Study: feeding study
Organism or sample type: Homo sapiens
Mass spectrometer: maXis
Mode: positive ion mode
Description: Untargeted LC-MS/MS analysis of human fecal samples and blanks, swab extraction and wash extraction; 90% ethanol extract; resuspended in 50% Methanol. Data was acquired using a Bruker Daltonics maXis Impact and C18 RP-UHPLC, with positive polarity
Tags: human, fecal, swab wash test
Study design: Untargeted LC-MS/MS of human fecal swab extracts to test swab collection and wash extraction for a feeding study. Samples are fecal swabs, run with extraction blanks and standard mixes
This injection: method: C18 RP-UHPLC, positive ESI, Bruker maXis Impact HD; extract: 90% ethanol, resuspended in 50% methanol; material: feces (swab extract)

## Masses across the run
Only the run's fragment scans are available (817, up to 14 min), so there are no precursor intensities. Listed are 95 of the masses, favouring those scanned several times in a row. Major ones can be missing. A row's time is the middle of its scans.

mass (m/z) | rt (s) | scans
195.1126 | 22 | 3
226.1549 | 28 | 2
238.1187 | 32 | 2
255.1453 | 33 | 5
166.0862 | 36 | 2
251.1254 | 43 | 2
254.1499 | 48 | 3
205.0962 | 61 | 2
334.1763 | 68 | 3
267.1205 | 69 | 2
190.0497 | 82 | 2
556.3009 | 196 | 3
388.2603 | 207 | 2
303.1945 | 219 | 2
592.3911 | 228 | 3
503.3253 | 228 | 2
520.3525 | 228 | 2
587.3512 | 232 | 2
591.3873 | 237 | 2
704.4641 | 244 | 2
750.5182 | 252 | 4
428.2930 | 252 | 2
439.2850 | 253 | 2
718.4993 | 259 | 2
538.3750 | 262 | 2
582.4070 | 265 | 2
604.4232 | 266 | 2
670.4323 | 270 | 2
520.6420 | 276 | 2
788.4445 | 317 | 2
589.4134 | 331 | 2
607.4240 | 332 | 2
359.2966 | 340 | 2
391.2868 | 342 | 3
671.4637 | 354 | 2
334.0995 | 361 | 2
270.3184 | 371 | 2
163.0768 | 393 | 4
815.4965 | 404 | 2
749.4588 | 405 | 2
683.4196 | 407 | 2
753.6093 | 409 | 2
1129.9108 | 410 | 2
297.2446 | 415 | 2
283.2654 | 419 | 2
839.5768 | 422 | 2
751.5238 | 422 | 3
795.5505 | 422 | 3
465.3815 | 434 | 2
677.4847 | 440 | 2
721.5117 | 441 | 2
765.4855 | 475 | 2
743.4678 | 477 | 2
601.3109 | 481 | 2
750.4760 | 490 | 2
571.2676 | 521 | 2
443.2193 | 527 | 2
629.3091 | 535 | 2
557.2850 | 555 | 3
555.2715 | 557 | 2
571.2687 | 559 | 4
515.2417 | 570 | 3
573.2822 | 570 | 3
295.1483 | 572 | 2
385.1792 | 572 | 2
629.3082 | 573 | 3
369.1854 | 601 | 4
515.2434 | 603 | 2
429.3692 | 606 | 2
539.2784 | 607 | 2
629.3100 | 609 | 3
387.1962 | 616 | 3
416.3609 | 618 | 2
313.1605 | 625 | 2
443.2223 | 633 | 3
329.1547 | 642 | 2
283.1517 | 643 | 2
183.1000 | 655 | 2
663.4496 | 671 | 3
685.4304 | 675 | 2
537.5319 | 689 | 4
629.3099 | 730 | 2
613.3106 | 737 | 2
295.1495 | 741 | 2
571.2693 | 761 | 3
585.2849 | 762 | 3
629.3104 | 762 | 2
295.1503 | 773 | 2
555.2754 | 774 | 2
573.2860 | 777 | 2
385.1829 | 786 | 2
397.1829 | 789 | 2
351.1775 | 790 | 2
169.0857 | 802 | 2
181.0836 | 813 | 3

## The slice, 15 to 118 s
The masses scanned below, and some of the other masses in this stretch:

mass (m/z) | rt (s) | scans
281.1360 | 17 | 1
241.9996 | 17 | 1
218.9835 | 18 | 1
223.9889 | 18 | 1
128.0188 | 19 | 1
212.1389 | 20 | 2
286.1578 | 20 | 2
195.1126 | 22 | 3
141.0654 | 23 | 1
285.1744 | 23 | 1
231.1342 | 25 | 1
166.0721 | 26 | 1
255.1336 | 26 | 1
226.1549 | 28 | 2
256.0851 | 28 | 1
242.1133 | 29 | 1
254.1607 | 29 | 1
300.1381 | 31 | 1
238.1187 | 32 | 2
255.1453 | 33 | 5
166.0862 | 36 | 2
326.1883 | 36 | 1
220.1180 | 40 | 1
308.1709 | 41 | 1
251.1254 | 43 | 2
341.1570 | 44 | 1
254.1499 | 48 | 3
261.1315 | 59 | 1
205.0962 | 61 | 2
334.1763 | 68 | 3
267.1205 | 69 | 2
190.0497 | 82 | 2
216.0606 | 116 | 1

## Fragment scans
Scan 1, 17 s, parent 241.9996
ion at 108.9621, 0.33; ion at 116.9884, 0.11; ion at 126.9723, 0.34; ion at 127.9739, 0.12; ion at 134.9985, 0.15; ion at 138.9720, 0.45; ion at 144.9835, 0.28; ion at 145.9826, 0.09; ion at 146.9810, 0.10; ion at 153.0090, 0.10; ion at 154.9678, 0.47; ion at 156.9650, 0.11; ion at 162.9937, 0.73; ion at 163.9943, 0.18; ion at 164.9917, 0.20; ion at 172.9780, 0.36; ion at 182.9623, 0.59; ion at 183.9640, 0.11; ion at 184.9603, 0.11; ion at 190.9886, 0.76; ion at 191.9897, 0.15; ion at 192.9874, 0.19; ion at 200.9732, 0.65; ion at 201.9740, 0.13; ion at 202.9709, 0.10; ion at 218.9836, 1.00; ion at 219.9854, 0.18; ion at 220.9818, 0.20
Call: Reads as inorganic or metal-containing ion. Confidence 0.80.

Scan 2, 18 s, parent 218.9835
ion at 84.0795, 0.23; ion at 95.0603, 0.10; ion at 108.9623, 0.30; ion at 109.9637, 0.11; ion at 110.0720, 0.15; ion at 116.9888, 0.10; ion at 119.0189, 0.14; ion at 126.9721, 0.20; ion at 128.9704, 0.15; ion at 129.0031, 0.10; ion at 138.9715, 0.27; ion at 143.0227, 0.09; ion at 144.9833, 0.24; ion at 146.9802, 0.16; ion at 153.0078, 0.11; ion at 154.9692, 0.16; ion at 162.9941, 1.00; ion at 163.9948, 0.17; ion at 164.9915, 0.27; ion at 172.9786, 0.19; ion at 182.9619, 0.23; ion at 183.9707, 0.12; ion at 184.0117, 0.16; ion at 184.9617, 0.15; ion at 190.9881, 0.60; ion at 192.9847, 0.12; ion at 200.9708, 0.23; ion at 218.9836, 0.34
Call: Reads as inorganic or metal-containing ion. Confidence 0.80.

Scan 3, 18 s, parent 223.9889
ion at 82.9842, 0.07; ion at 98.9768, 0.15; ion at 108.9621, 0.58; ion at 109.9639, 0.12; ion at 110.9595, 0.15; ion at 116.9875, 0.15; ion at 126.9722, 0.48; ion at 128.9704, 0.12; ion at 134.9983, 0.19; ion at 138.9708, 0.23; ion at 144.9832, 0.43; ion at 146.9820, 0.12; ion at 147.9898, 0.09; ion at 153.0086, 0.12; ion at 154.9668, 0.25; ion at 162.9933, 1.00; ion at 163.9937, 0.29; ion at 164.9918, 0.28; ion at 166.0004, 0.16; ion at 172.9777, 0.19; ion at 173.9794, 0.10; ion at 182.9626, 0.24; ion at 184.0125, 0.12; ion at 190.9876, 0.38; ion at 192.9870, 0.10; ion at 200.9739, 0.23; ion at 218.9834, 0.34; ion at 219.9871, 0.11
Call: Reads as inorganic or metal-containing ion. Confidence 0.80.

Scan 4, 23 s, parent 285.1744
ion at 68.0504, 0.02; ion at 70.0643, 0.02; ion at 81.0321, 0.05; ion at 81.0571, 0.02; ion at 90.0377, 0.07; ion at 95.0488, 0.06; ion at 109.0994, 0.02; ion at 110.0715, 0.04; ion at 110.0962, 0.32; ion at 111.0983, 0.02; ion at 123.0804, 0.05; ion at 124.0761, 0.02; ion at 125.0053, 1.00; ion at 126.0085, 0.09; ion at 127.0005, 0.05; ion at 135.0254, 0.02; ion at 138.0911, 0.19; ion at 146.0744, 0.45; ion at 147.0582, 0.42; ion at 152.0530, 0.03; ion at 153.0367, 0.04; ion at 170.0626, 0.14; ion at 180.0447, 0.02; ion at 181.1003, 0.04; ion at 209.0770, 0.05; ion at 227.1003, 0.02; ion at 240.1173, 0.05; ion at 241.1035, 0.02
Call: [M+H]+ of C13H24N4OS; best candidate, uncertain: CN=C(NC)NCCSCc1ccc(CN(C)C)o1. Confidence 0.70.
Ranked candidates for C13H24N4OS [M+H]+:
CN=C(NC)NCCSCc1ccc(CN(C)C)o1 (0.70)
not listed (0.30)
Assigned peaks:
m/z 240.1173 C11H18N3OS+
m/z 147.0582 C5H11N2OS+
m/z 146.0744 C5H12N3S+
m/z 138.0911 C8H12NO+
m/z 125.0053 C6H5OS+
m/z 110.0962 C7H12N+
m/z 110.0715 C5H8N3+
m/z 95.0488 C6H7O+
m/z 90.0377 C3H8NS+

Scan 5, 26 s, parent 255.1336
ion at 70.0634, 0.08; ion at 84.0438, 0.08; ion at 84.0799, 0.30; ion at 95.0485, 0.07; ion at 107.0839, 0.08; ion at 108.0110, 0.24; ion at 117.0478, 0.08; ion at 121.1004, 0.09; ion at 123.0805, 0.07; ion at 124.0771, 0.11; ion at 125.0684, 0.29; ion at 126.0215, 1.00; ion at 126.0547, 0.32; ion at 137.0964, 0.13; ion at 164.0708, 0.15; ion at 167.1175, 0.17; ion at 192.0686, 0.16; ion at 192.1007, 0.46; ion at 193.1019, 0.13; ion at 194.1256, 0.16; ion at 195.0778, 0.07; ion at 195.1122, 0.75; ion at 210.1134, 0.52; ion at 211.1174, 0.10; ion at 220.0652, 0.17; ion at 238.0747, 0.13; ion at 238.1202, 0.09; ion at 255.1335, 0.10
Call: Ion C12H19N2O4+, likely [M+H]+ of C12H18N2O4; structure open. Confidence 0.79. Class: Carboxylic acids and derivatives. A better scan would help confirm this.
Ranked candidates for C12H18N2O4 [M+H]+:
Pyridosine, Cc1cc(=O)c(O)cn1CCCCC(N)C(=O)O (0.25)
Cc1c(O)c(=O)ccn1CCCCC(N)C(=O)O (0.09)
not listed (0.66)
Assigned peaks:
m/z 255.1335 precursor
m/z 210.1134 C11H16NO3+
m/z 195.1122 C10H15N2O2+
m/z 195.0778 C9H11N2O3+
m/z 192.1007 C11H14NO2+
m/z 192.0686 C10H10NO3+
m/z 167.1175 C9H15N2O+
m/z 164.0708 C9H10NO2+
m/z 137.0964 C9H13O+
m/z 126.0547 C6H8NO2+
m/z 124.0771 C7H10NO+
m/z 121.1004 C9H13+
m/z 107.0839 C3H11N2O2+
m/z 95.0485 C6H7O+
m/z 84.0799 C5H10N+
m/z 84.0438 C4H6NO+

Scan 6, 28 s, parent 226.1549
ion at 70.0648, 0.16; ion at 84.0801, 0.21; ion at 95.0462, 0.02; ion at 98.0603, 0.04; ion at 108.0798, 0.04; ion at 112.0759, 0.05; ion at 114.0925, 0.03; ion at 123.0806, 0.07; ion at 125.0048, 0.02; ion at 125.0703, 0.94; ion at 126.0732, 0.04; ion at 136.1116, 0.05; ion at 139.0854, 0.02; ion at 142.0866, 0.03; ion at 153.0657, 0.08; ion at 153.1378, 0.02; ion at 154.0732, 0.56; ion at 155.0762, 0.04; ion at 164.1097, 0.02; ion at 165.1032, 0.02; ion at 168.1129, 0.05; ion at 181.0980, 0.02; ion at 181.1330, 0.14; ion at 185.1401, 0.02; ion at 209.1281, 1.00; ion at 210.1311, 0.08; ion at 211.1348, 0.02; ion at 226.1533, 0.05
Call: Ion C11H20N3O2+, likely [M+H]+ of C11H19N3O2; structure open. Confidence 0.80. Class: Carboxylic acids and derivatives.
Assigned peaks:
m/z 209.1281 C11H17N2O2+
m/z 181.1330 C10H17N2O+
m/z 168.1129 C8H14N3O+
m/z 153.0657 C7H9N2O2+
m/z 136.1116 C9H14N+
m/z 125.0703 C6H9N2O+
m/z 112.0759 C6H10NO+
m/z 108.0798 C7H10N+
m/z 98.0603 C5H8NO+
m/z 84.0801 C5H10N+
m/z 70.0648 C4H8N+

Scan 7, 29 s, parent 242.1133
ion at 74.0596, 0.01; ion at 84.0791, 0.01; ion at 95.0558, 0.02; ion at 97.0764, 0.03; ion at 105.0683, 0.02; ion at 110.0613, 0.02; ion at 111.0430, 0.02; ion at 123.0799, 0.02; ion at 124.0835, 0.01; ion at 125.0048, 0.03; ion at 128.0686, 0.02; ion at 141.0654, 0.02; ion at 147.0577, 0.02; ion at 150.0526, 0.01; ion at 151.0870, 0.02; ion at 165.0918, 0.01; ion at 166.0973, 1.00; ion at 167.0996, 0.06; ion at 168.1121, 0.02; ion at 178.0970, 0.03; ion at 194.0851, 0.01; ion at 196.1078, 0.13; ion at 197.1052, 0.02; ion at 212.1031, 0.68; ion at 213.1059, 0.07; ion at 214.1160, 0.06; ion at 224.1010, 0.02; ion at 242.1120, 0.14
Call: Ion C10H16N3O4+, likely [M+H]+ of C10H15N3O4; structure open. Confidence 0.74.
Assigned peaks:
m/z 242.1120 precursor
m/z 212.1031 C9H14N3O3+
m/z 196.1078 C9H14N3O2+
m/z 166.0973 C8H12N3O+

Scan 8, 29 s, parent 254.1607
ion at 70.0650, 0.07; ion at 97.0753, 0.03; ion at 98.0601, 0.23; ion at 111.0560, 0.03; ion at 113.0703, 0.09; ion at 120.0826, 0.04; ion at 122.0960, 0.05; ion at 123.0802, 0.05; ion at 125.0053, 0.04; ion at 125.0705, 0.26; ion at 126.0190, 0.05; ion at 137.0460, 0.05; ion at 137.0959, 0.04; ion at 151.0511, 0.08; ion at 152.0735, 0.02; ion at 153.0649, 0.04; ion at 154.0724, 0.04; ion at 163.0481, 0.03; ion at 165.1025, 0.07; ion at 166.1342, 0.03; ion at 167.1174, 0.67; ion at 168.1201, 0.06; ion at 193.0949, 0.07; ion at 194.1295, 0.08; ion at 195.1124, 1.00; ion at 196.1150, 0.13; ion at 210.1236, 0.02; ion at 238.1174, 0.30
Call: [M+H]+ of C11H19N5O2; a weak lead is Verpacamide A, NC(N)=NCCCC1NC(=O)C2CCCN2C1=O or something close to it. A better scan would help confirm this. Confidence 0.53.
Assigned peaks:
m/z 194.1295 C10H16N3O+
m/z 165.1025 C9H13N2O+
m/z 154.0724 C5H8N5O+
m/z 151.0511 C7H7N2O2+
m/z 137.0460 C5H5N4O+
m/z 125.0705 C6H9N2O+
m/z 122.0960 C8H12N+
m/z 98.0601 C5H8NO+
m/z 70.0650 C4H8N+

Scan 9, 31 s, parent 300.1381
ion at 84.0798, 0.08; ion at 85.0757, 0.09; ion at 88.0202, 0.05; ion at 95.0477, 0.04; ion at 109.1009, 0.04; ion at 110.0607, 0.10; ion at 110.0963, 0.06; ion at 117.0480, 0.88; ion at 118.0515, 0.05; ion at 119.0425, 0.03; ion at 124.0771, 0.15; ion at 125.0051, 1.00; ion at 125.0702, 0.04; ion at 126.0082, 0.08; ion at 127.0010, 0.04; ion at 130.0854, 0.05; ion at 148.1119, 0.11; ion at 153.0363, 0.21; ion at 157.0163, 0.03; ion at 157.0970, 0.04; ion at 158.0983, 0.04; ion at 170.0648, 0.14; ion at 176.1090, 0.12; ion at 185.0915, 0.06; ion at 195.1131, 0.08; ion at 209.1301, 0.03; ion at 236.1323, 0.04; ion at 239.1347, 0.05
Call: Small ions: 85.0757 C4H9N2+, 84.0798 C5H10N+. Formula candidates: C13H22N3O3S+ 0.09. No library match.

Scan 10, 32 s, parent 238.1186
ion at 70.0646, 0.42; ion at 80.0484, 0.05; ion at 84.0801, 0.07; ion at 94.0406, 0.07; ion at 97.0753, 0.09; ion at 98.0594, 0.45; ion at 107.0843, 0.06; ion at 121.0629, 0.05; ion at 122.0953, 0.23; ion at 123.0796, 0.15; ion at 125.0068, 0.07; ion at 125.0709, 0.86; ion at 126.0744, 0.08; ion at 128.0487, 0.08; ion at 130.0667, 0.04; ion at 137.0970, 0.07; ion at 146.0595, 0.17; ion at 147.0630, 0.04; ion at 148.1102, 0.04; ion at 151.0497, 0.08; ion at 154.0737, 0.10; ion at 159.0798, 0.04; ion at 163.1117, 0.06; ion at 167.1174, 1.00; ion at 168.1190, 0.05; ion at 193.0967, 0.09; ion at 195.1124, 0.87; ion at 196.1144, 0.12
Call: Ion formula probably C11H16N3O3+. Confidence 0.68.
Assigned peaks:
m/z 195.1124 C10H15N2O2+
m/z 193.0967 C10H13N2O2+
m/z 167.1174 C9H15N2O+
m/z 151.0497 C7H7N2O2+
m/z 146.0595 C9H8NO+
m/z 137.0970 C9H13O+
m/z 130.0667 C9H8N+
m/z 128.0487 C9H6N+
m/z 125.0709 C6H9N2O+
m/z 122.0953 C8H12N+
m/z 121.0629 C3H9N2O3+
m/z 107.0843 C8H11+
m/z 98.0594 C5H8NO+
m/z 97.0753 C5H9N2+
m/z 94.0406 C4H4N3+
m/z 84.0801 C5H10N+
m/z 80.0484 C5H6N+
m/z 70.0646 C4H8N+

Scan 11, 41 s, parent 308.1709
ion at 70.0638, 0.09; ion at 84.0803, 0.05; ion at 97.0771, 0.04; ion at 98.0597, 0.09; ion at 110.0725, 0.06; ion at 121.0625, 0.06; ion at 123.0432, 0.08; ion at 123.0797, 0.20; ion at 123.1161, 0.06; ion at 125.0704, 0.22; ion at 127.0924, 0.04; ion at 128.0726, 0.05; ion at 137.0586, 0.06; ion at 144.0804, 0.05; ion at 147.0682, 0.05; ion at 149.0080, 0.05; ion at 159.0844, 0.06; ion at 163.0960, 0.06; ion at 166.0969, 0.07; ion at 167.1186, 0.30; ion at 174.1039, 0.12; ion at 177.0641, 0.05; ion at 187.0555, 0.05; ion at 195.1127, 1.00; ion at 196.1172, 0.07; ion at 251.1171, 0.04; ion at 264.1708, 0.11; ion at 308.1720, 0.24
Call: Ion formula probably C14H22N5O3+. A better scan would help confirm this. Confidence 0.54.
Assigned peaks:
m/z 308.1720 precursor
m/z 251.1171 C11H15N4O3+
m/z 195.1127 C10H15N2O2+
m/z 174.1039 C10H12N3+
m/z 167.1186 C9H15N2O+
m/z 166.0969 C8H12N3O+
m/z 147.0682 C7H7N4+
m/z 144.0804 C10H10N+
m/z 128.0726 C6H10NO2+
m/z 123.1161 C9H15+
m/z 121.0625 C3H9N2O3+
m/z 110.0725 C5H8N3+
m/z 98.0597 C5H8NO+
m/z 97.0771 C5H9N2+
m/z 84.0803 C5H10N+
m/z 70.0638 C4H8N+

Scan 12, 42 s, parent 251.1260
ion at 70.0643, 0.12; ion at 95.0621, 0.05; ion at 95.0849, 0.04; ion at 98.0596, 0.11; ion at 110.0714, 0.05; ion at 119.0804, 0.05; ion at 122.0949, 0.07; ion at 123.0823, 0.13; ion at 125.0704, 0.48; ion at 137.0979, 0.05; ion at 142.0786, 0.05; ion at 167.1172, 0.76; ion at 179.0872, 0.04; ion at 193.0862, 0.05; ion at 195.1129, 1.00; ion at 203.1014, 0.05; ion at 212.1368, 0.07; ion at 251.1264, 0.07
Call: Small ions: 70.0643 C4H8N+. Formula candidates: C9H19N2O6+ 0.28. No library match.

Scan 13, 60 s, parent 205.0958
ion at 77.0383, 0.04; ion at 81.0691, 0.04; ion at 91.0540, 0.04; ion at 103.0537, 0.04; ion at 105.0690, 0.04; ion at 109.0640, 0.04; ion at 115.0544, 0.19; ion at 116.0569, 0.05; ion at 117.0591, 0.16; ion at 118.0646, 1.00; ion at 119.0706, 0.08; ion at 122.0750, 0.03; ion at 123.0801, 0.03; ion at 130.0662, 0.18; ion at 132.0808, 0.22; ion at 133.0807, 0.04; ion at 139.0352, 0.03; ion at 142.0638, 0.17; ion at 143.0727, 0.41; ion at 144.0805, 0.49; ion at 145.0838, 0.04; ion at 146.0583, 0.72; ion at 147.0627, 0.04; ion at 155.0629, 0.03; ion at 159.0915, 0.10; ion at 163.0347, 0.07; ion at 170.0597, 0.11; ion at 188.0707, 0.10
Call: [M+H]+ of C11H12N2O2, probably Tryptophan, NC(Cc1c[nH]c2ccccc12)C(=O)O. Confidence 0.71. Class: Indoles and derivatives.
Ranked candidates for C11H12N2O2 [M+H]+:
Tryptophan, NC(Cc1c[nH]c2ccccc12)C(=O)O (0.71)
not listed (0.29)
Assigned peaks:
m/z 188.0707 C11H10NO2+
m/z 170.0597 C11H8NO+
m/z 159.0915 C10H11N2+ tryptophan immonium
m/z 144.0805 C10H10N+
m/z 132.0808 C9H10N+ (piece *Cc1c[nH]c2ccccc12)
m/z 130.0662 C9H8N+ indolylmethyl (quinolinium)
m/z 118.0646 C8H8N+ (piece *c1c[nH]c2ccccc12)
m/z 115.0544 C9H7+
m/z 109.0640 C7H9O+
m/z 105.0690 C8H9+

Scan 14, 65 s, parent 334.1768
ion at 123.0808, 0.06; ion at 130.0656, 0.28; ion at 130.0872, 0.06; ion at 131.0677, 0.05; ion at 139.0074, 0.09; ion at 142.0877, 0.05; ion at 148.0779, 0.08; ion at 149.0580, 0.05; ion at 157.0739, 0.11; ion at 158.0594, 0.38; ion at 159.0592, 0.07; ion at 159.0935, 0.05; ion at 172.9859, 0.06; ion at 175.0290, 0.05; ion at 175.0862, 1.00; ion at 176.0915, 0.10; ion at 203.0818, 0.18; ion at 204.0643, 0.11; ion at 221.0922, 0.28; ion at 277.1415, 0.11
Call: Ion C17H24N3O4+, likely [M+H]+ of C17H23N3O4; structure open. Confidence 0.78. Class: Carboxylic acids and derivatives.
Ranked candidates for C17H23N3O4 [M+H]+:
CC(C)CC(NC(=O)C(N)CC1C(=O)Nc2ccccc21)C(=O)O (0.11)
CC(C)CC(N)C(=O)NC(CC1C(=O)Nc2ccccc21)C(=O)O (in silico) (0.04)
not listed (0.85)
Assigned peaks:
m/z 221.0922 C11H13N2O3+
m/z 204.0643 C11H10NO3+
m/z 203.0818 C11H11N2O2+
m/z 175.0862 C10H11N2O+
m/z 159.0935 C10H11N2+
m/z 158.0594 C10H8NO+
m/z 149.0580 C4H9N2O4+
m/z 148.0779 C9H10NO+
m/z 142.0877 C7H12NO2+
m/z 130.0872 C6H12NO2+
m/z 130.0656 C9H8N+

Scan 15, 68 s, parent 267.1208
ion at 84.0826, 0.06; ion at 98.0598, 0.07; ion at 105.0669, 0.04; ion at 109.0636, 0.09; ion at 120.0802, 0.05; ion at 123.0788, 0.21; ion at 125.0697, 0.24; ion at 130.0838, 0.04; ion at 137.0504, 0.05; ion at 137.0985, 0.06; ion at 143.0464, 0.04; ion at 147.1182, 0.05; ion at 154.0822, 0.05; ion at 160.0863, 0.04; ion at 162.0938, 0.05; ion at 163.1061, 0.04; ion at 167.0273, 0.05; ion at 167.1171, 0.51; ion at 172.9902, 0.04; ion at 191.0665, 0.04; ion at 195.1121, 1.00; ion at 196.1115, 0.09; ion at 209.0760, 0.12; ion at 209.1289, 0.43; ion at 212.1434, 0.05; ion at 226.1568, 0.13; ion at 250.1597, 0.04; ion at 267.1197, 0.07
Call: Small ions: 137.0985 C9H13O+, 84.0826 C5H10N+. No formula scored well. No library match.

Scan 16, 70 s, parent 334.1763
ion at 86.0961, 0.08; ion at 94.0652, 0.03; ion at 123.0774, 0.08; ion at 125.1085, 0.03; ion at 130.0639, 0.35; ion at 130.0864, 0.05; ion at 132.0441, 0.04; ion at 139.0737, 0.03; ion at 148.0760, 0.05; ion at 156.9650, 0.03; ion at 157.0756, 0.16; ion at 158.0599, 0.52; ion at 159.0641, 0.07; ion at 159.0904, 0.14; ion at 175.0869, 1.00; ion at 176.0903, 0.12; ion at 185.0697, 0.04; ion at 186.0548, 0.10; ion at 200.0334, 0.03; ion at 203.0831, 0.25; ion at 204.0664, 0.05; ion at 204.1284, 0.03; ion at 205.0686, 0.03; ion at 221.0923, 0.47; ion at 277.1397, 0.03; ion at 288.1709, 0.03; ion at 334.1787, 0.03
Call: Ion C17H24N3O4+, likely [M+H]+ of C17H23N3O4; structure open. Confidence 0.80. Class: Carboxylic acids and derivatives.
Ranked candidates for C17H23N3O4 [M+H]+:
CC(C)CC(NC(=O)C(N)CC1C(=O)Nc2ccccc21)C(=O)O (0.11)
CC(C)CC(N)C(=O)NC(CC1C(=O)Nc2ccccc21)C(=O)O (in silico) (0.04)
not listed (0.85)
Assigned peaks:
m/z 334.1787 precursor
m/z 221.0923 C11H13N2O3+
m/z 204.0664 C11H10NO3+
m/z 203.0831 C11H11N2O2+
m/z 186.0548 C11H8NO2+
m/z 175.0869 C10H11N2O+
m/z 158.0599 C10H8NO+
m/z 157.0756 C10H9N2+
m/z 148.0760 C9H10NO+
m/z 132.0441 C8H6NO+
m/z 130.0864 C6H12NO2+
m/z 86.0961 C5H12N+

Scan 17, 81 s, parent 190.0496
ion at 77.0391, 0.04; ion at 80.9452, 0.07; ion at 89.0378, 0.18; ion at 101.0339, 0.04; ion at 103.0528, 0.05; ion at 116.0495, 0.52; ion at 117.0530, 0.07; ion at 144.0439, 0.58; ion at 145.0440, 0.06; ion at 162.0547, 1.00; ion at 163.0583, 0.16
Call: [M+H]+ of C10H7NO3, probably Kynurenic acid, O=C(O)c1cc(=O)c2ccccc2[nH]1. Confidence 0.77. Class: Quinolines and derivatives.
Ranked candidates for C10H7NO3 [M+H]+:
Kynurenic acid, O=C(O)c1cc(=O)c2ccccc2[nH]1 (0.77)
8-hydroxy-2-quinolinecarboxylic acid, O=C(O)c1ccc2cccc(O)c2n1 (0.05)
not listed (0.18)
Assigned peaks:
m/z 162.0547 C9H8NO2+
m/z 144.0439 C9H6NO+
m/z 116.0495 C8H6N+
m/z 89.0378 C7H5+

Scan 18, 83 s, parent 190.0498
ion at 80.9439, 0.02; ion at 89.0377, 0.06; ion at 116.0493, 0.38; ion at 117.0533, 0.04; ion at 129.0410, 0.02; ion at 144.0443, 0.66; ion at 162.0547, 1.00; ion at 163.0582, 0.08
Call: [M+H]+ of C10H7NO3, probably Kynurenic acid, O=C(O)c1cc(=O)c2ccccc2[nH]1. Confidence 0.78. Class: Quinolines and derivatives.
Ranked candidates for C10H7NO3 [M+H]+:
Kynurenic acid, O=C(O)c1cc(=O)c2ccccc2[nH]1 (0.78)
8-hydroxy-2-quinolinecarboxylic acid, O=C(O)c1ccc2cccc(O)c2n1 (0.05)
not listed (0.17)
Assigned peaks:
m/z 162.0547 C9H8NO2+
m/z 144.0443 C9H6NO+
m/z 116.0493 C8H6N+
m/z 89.0377 C7H5+

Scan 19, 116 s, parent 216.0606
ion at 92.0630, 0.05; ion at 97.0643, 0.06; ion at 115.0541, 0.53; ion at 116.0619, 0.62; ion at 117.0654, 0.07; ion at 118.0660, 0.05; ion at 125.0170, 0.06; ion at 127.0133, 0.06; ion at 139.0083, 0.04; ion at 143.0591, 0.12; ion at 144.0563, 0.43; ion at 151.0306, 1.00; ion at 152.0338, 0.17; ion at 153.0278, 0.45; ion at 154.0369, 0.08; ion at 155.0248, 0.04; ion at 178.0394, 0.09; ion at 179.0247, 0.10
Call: Formula candidates: C11H10N3S+ 0.81. Top candidate: [M+H]+ of C11H9N3S. Under C11H10N3S+: fragments: 144.0563 C8H6N3+, 125.0170 C5H5N2S+, 115.0541 C9H7+. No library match.

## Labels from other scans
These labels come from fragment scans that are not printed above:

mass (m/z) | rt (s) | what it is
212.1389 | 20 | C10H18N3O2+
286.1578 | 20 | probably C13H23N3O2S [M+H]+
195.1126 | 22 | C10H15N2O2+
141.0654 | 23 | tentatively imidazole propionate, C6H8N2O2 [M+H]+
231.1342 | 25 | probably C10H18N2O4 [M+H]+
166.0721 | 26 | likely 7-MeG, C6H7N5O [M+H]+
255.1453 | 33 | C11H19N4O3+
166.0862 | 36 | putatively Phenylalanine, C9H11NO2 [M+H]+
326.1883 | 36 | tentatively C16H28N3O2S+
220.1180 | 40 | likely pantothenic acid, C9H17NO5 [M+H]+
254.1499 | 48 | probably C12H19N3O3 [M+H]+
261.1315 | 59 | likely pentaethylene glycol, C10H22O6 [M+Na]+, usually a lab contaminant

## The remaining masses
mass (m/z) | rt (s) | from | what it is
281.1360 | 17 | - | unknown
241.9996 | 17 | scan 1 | probably an inorganic or metal-containing ion
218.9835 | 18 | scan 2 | probably an inorganic or metal-containing ion
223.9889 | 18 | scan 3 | probably an inorganic or metal-containing ion
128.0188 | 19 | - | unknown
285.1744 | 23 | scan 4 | tentatively CN=C(NC)NCCSCc1ccc(CN(C)C)o1, C13H24N4OS [M+H]+
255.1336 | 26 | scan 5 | probably C12H18N2O4 [M+H]+
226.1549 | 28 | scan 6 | probably C11H19N3O2 [M+H]+
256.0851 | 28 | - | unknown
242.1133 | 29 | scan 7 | probably C10H15N3O4 [M+H]+
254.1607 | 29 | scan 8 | tentatively Verpacamide A or an isomer, C11H19N5O2 [M+H]+
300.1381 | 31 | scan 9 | unknown
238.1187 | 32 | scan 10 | tentatively C11H16N3O3+
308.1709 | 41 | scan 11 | tentatively C14H22N5O3+
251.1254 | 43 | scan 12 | unknown
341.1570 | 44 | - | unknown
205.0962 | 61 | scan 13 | likely Tryptophan, C11H12N2O2 [M+H]+
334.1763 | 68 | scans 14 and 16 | probably C17H23N3O4 [M+H]+
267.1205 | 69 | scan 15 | unknown
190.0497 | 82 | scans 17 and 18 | likely Kynurenic acid, C10H7NO3 [M+H]+
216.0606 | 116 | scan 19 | unknown